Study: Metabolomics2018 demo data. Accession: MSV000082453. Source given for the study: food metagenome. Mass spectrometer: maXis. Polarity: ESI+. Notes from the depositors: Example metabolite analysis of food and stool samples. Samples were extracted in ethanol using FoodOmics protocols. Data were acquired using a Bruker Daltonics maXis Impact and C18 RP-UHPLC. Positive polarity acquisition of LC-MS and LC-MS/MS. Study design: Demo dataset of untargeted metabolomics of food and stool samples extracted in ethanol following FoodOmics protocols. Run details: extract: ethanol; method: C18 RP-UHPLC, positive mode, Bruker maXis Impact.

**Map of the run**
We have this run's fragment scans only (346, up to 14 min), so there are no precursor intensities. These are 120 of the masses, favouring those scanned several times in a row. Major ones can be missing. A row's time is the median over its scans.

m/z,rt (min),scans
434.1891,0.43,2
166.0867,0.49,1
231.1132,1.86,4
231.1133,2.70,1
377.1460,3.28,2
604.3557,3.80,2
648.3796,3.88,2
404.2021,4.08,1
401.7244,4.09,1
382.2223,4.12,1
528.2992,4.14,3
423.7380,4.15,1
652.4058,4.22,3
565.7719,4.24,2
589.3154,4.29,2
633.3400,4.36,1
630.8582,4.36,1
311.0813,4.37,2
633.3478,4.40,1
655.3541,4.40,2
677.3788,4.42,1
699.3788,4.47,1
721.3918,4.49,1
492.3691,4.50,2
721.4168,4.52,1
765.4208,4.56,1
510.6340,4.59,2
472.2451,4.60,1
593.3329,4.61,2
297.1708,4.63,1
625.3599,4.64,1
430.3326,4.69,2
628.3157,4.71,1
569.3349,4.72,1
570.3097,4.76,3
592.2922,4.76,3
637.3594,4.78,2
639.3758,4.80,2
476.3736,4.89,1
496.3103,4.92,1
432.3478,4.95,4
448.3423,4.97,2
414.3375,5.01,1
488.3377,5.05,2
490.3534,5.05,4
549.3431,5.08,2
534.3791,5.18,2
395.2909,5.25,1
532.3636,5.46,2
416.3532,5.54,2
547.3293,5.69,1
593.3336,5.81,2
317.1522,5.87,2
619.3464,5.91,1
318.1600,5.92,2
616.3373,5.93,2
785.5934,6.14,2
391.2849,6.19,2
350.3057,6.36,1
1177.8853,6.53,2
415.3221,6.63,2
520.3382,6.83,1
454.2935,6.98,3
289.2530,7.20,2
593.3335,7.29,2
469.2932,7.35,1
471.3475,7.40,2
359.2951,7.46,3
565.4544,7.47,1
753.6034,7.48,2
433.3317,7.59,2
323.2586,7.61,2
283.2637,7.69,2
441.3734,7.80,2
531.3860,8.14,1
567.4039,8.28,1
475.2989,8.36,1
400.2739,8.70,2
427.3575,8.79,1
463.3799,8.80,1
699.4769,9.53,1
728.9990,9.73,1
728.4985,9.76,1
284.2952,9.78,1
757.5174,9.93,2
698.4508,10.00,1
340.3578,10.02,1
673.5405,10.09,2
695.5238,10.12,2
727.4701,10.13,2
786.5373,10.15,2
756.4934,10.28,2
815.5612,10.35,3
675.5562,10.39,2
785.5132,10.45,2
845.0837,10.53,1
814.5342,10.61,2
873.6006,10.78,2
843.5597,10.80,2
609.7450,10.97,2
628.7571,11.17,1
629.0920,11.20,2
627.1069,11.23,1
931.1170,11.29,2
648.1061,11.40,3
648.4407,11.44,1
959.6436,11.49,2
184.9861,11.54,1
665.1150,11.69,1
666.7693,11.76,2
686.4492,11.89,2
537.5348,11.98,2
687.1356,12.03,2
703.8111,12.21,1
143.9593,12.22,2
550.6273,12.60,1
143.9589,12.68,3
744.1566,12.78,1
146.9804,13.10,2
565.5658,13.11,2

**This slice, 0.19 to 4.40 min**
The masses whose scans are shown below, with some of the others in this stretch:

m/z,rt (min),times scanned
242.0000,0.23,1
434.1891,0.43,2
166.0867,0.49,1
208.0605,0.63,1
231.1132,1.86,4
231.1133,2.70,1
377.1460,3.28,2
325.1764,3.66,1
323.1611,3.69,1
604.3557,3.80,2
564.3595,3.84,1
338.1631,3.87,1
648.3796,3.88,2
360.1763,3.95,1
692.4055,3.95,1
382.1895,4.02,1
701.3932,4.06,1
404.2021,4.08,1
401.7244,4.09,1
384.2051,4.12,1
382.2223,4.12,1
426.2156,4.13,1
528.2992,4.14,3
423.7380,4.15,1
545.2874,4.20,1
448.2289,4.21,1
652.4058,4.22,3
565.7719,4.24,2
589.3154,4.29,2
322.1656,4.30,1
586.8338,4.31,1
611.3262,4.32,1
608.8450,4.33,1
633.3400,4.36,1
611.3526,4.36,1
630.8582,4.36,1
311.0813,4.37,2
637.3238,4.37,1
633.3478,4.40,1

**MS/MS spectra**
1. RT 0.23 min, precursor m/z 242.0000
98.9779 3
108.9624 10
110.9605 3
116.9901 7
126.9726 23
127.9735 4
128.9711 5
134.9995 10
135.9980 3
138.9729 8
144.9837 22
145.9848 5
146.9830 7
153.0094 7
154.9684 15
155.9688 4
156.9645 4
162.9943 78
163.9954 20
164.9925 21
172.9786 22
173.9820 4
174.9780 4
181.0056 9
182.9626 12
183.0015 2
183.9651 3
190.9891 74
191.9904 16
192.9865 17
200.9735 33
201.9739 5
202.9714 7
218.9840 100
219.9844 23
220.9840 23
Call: Reads as inorganic or metal-containing ion.

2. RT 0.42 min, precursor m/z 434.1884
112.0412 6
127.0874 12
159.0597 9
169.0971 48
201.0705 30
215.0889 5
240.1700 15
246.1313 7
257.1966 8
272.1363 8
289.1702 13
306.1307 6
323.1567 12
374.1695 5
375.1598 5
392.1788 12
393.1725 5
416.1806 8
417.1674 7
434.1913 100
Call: Precursor loses C2H2O to 392.1788. Ion C17H32N5O4S2+, likely [M+H]+ of C17H31N5O4S2; structure open. A better scan would help confirm this.

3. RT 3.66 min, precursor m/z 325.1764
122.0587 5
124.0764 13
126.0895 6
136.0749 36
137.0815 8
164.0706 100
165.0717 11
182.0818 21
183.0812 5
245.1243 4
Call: Ion formula probably C16H25N2O5+. The call may need more than this one scan.

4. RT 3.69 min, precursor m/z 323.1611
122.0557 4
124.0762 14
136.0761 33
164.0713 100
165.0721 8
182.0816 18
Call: Ion formula probably C16H23N2O5+.

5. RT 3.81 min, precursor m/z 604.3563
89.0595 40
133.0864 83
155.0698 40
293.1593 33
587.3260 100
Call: Ion C26H54NO14+, likely [M+NH4]+ of C26H50O14; structure open. A better scan would help confirm this.

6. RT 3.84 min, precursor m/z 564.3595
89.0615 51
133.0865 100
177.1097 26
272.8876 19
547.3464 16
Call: [M+NH4]+ of C24H50O13, probably dodecaethylene glycol, OCCOCCOCCOCCOCCOCCOCCOCCOCCOCCOCCOCCO. Much of the strong signal is not assigned to this ion.

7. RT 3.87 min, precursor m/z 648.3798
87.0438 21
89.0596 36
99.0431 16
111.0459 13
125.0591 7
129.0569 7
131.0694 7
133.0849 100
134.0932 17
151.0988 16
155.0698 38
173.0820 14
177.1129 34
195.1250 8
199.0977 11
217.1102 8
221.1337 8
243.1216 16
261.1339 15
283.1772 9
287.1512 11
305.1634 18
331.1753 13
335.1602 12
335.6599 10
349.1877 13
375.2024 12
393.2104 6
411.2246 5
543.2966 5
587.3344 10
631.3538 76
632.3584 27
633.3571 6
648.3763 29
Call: Precursor loses NH3 to 631.3538. Ion C28H58NO15+, likely [M+NH4]+ of C28H54O15; structure open.
Possible structures for C28H54O15 [M+NH4]+ (probability):
  OCCOCCOCCOCCOCCOCCOC1COC2C(OCCOCCOCCOCCOCCO)COC12 (in silico) 0.08
  O=C(O)CCCCC(=O)OCCOCCOCCOCCOCCOCCOCCOCCOCCOCCOCCO 0.05
  something else 0.87

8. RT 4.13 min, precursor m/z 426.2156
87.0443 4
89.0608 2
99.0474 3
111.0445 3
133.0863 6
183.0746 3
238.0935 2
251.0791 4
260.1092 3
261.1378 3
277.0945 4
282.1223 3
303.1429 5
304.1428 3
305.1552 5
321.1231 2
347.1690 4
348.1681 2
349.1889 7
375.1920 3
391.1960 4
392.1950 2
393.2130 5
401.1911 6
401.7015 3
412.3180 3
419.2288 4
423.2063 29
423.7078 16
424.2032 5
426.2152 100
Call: Low-mass fragments fit 133.0863 C6H13O3+, 111.0445 C6H7O2+, 87.0443 C4H7O2+.

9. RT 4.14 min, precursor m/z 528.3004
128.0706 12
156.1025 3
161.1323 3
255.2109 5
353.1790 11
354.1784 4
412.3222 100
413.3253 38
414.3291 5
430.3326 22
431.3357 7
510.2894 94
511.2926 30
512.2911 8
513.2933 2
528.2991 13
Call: Precursor loses H2O to 510.2894. Ion C27H46NO7S+, likely [M+H]+ of C27H45NO7S; structure open. Likely class: Steroids and steroid derivatives.

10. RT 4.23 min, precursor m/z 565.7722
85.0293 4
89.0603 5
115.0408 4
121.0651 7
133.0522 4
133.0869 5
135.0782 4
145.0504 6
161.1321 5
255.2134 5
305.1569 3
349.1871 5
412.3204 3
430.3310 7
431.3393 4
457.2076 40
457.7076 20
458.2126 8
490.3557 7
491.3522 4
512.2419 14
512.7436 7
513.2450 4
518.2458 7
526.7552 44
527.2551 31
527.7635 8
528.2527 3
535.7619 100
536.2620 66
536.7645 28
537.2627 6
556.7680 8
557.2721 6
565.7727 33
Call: Precursor loses CH2O to 535.7619. Low-mass fragments fit 121.0651 C8H9O+, 89.0603 C4H9O2+.

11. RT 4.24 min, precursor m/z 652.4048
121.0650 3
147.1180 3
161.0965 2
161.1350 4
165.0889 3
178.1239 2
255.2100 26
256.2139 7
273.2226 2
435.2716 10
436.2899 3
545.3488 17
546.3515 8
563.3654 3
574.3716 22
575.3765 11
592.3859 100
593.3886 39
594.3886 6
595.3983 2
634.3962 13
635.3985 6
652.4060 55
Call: Precursor loses H2O to 634.3962. Ion C35H58NO10+, likely [M+H]+ of C35H57NO10; structure open.
Possible structures for C35H57NO10 [M+H]+ (probability):
  CC(=O)OC1CC(CO)CNC12OC1CC3C4CCC5CC(OC6OC(CO)C(O)C(O)C6O)CCC5(C)C4CCC3(C)C1C2C (in silico) 0.21
  something else 0.79

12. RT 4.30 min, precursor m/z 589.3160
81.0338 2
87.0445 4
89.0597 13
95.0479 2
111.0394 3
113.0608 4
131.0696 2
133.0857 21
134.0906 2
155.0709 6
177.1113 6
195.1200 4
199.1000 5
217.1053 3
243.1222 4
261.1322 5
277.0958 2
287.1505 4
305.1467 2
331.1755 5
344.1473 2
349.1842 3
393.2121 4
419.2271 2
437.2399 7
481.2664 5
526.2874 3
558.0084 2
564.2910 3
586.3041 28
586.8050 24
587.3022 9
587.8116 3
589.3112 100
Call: Low-mass fragments fit 155.0709 C8H11O3+, 89.0597 C4H9O2+, 87.0445 C4H7O2+, 81.0338 C5H5O+.

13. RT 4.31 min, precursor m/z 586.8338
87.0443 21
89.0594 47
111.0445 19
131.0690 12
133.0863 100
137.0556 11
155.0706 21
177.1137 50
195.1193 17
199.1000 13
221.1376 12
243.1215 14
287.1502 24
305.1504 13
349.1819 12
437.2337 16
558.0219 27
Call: Low-mass fragments fit 155.0706 C8H11O3+, 133.0863 C6H13O3+, 111.0445 C6H7O2+, 89.0594 C4H9O2+, 87.0443 C4H7O2+.

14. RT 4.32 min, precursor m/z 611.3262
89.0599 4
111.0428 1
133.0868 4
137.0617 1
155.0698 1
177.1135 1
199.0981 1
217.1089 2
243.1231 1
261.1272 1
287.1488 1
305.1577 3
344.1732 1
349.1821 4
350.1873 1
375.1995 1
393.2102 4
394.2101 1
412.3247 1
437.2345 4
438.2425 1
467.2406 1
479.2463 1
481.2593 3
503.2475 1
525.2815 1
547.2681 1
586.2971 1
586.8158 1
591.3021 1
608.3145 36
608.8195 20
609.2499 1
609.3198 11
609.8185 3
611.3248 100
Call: Low-mass fragments fit 133.0868 C6H13O3+, 89.0599 C4H9O2+.

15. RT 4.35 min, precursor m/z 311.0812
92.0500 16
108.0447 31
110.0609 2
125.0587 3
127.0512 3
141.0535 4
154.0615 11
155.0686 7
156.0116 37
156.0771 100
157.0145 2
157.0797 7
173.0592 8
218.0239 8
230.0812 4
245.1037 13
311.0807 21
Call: [M+H]+ of C12H14N4O4S, probably Sulfadimethoxine, COc1cc(NS(=O)(=O)c2ccc(N)cc2)nc(OC)n1.
Possible structures for C12H14N4O4S [M+H]+ (probability):
  Sulfadimethoxine, COc1cc(NS(=O)(=O)c2ccc(N)cc2)nc(OC)n1 0.79
  sulphamoprine, COc1cc(OC)nc(NS(=O)(=O)c2ccc(N)cc2)n1 0.09
  Sulfadoxine, COc1ncnc(NS(=O)(=O)c2ccc(N)cc2)c1OC 0.05
  something else 0.07

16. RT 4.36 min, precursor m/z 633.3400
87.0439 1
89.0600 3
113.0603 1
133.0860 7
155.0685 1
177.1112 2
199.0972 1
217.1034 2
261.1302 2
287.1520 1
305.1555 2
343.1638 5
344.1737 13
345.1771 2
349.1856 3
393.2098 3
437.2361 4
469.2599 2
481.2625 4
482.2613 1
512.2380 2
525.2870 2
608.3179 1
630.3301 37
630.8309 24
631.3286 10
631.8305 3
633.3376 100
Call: Low-mass fragments fit 133.0860 C6H13O3+, 89.0600 C4H9O2+.

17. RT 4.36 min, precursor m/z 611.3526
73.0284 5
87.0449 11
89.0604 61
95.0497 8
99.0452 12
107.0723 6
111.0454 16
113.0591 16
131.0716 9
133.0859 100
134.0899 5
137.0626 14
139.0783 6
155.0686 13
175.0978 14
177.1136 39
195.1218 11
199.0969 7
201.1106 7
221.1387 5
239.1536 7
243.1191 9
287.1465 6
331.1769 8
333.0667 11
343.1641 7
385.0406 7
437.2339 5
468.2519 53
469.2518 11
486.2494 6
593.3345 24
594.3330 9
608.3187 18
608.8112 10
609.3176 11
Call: Low-mass fragments fit 133.0859 C6H13O3+, 95.0497 C6H7O+, 89.0604 C4H9O2+, 73.0284 C3H5O2+.

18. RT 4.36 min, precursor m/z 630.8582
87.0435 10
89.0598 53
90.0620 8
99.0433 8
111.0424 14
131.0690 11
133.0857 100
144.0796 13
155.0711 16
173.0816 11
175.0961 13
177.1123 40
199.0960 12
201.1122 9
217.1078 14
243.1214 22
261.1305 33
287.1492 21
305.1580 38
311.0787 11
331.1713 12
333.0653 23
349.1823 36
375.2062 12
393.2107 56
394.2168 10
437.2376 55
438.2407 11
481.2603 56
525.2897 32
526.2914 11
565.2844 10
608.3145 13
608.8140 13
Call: Low-mass fragments fit 155.0711 C8H11O3+, 89.0598 C4H9O2+.

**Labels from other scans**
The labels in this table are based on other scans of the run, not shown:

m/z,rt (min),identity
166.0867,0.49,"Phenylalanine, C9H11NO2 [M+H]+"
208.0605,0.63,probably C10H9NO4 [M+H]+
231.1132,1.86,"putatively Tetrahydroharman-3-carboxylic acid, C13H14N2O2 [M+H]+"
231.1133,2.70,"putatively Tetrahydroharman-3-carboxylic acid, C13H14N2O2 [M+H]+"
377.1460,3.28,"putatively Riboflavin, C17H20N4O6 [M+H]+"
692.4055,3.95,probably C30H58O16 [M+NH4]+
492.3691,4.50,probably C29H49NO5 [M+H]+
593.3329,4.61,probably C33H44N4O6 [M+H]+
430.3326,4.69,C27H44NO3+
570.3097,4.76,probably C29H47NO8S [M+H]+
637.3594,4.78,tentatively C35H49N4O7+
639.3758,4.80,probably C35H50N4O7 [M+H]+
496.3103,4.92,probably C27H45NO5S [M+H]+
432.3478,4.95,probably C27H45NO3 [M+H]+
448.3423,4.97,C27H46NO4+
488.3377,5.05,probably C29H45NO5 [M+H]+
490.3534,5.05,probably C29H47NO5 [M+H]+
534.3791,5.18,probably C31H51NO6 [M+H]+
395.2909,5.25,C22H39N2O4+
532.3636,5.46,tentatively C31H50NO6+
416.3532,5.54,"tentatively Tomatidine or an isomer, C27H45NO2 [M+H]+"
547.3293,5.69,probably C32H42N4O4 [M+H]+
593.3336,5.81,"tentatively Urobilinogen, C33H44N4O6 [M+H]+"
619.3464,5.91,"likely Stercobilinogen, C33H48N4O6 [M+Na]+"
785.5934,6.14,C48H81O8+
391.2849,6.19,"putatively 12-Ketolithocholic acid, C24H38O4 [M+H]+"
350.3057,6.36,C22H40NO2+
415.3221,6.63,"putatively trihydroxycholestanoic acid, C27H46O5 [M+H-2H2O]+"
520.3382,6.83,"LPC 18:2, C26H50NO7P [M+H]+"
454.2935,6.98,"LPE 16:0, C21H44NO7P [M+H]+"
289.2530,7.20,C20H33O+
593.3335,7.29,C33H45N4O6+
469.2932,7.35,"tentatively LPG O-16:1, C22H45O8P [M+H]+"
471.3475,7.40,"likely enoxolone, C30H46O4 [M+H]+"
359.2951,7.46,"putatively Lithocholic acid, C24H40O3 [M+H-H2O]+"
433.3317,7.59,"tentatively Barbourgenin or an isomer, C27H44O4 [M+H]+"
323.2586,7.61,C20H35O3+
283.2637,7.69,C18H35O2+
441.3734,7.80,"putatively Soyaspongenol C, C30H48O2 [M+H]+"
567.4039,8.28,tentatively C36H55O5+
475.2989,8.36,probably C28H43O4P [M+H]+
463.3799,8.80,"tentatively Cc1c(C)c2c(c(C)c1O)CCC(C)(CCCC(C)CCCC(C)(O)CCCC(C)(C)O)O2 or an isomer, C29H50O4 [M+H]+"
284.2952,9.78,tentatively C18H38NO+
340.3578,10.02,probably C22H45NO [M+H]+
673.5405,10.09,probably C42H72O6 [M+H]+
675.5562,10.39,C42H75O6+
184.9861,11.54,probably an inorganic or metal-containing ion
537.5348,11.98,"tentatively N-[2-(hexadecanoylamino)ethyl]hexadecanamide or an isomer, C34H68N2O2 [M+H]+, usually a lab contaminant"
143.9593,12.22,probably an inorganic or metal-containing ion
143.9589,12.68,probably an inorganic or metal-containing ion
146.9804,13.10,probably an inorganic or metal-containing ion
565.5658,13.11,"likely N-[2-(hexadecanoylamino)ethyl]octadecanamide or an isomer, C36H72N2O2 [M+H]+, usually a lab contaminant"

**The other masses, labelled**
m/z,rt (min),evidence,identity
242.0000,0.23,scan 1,probably an inorganic or metal-containing ion
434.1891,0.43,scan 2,probably C17H31N5O4S2 [M+H]+
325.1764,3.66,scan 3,tentatively C16H25N2O5+
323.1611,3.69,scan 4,tentatively C16H23N2O5+
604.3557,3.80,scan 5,probably C26H50O14 [M+NH4]+
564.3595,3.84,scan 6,"likely dodecaethylene glycol, C24H50O13 [M+NH4]+ (the spectrum may be mixed), usually a lab contaminant"
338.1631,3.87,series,"likely an ethoxylated polymer, in a series with steps of C2H4O"
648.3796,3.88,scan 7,probably C28H54O15 [M+NH4]+
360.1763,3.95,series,"likely an ethoxylated polymer, in a series with steps of C2H4O"
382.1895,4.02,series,"likely an ethoxylated polymer, in a series with steps of C2H4O"
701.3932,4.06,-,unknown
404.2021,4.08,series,"likely an ethoxylated polymer, in a series with steps of C2H4O"
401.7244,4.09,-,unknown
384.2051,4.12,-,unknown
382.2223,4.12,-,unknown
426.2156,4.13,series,"likely an ethoxylated polymer, in a series with steps of C2H4O"
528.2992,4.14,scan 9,probably C27H45NO7S [M+H]+
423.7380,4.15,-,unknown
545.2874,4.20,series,"likely an ethoxylated polymer, in a series with steps of C2H4O"
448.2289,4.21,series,"likely an ethoxylated polymer, in a series with steps of C2H4O"
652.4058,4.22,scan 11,probably C35H57NO10 [M+H]+
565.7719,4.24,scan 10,unknown
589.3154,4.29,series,"likely an ethoxylated polymer, in a series with steps of C2H4O"
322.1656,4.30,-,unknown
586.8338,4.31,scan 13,unknown
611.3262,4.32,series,"likely an ethoxylated polymer, in a series with steps of C2H4O"
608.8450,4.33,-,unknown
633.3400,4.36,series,"likely an ethoxylated polymer, in a series with steps of C2H4O"
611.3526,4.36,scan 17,unknown
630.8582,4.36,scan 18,unknown
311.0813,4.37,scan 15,"likely Sulfadimethoxine, C12H14N4O4S [M+H]+, often an added standard"
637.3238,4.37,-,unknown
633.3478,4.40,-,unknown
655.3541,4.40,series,"likely an ethoxylated polymer, in a series with steps of C2H4O"
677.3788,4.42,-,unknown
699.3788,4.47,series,"likely an ethoxylated polymer, in a series with steps of C2H4O"
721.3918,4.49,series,"likely an ethoxylated polymer, in a series with steps of C2H4O"
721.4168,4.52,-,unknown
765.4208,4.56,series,"likely an ethoxylated polymer, in a series with steps of C2H4O"
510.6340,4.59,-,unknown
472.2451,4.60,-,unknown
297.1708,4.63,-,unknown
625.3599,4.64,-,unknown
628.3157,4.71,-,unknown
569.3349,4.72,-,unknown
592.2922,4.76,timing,probably [M+Na]+ of the molecule that gives 570.3097 (C29H47NO8S)
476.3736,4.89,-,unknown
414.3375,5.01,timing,probably [M+H-H2O]+ of the molecule that gives 432.3478 (C27H45NO3)
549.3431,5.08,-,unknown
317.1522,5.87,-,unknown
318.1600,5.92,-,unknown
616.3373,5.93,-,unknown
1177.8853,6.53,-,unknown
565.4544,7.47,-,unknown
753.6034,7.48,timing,probably [2M+H]+ of the molecule that gives 359.2951 (putatively Lithocholic acid)
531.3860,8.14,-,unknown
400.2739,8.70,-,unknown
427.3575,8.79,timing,probably [M+H-2H2O]+ of the molecule that gives 463.3799 (C29H50O4)
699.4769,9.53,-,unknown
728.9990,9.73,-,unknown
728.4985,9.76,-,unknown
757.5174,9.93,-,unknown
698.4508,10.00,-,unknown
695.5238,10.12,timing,probably [M+Na]+ of the molecule that gives 673.5405 (C42H72O6)
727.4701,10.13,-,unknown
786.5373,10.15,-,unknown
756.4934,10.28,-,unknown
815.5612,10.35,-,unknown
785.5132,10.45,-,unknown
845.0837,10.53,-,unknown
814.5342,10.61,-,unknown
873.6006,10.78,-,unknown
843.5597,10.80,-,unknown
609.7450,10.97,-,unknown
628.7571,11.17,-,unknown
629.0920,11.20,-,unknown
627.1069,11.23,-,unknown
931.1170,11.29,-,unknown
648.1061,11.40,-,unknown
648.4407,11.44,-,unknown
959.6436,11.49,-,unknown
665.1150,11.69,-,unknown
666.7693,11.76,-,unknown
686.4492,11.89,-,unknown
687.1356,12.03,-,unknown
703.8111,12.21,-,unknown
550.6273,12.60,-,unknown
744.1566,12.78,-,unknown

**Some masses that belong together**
- At 4.76 min, 2 masses probably come from one molecule, C29H47NO8S: 570.3097 [M+H]+ and 592.2922 [M+Na]+.
- At 4.95 min, 2 masses probably come from one molecule, C27H45NO3: 432.3478 [M+H]+ and 414.3375 [M+H-H2O]+.
- At 7.46 min, 2 masses probably come from one molecule, putatively Lithocholic acid (C24H40O3): 359.2951 [M+H-H2O]+ and 753.6034 [2M+H]+.
- At 8.80 min, 2 masses probably come from one molecule, tentatively Cc1c(C)c2c(c(C)c1O)CCC(C)(CCCC(C)CCCC(C)(O)CCCC(C)(C)O)O2 or an isomer (C29H50O4): 463.3799 [M+H]+ and 427.3575 [M+H-2H2O]+.
- At 10.09 min, 2 masses probably come from one molecule, C42H72O6: 673.5405 [M+H]+ and 695.5238 [M+Na]+.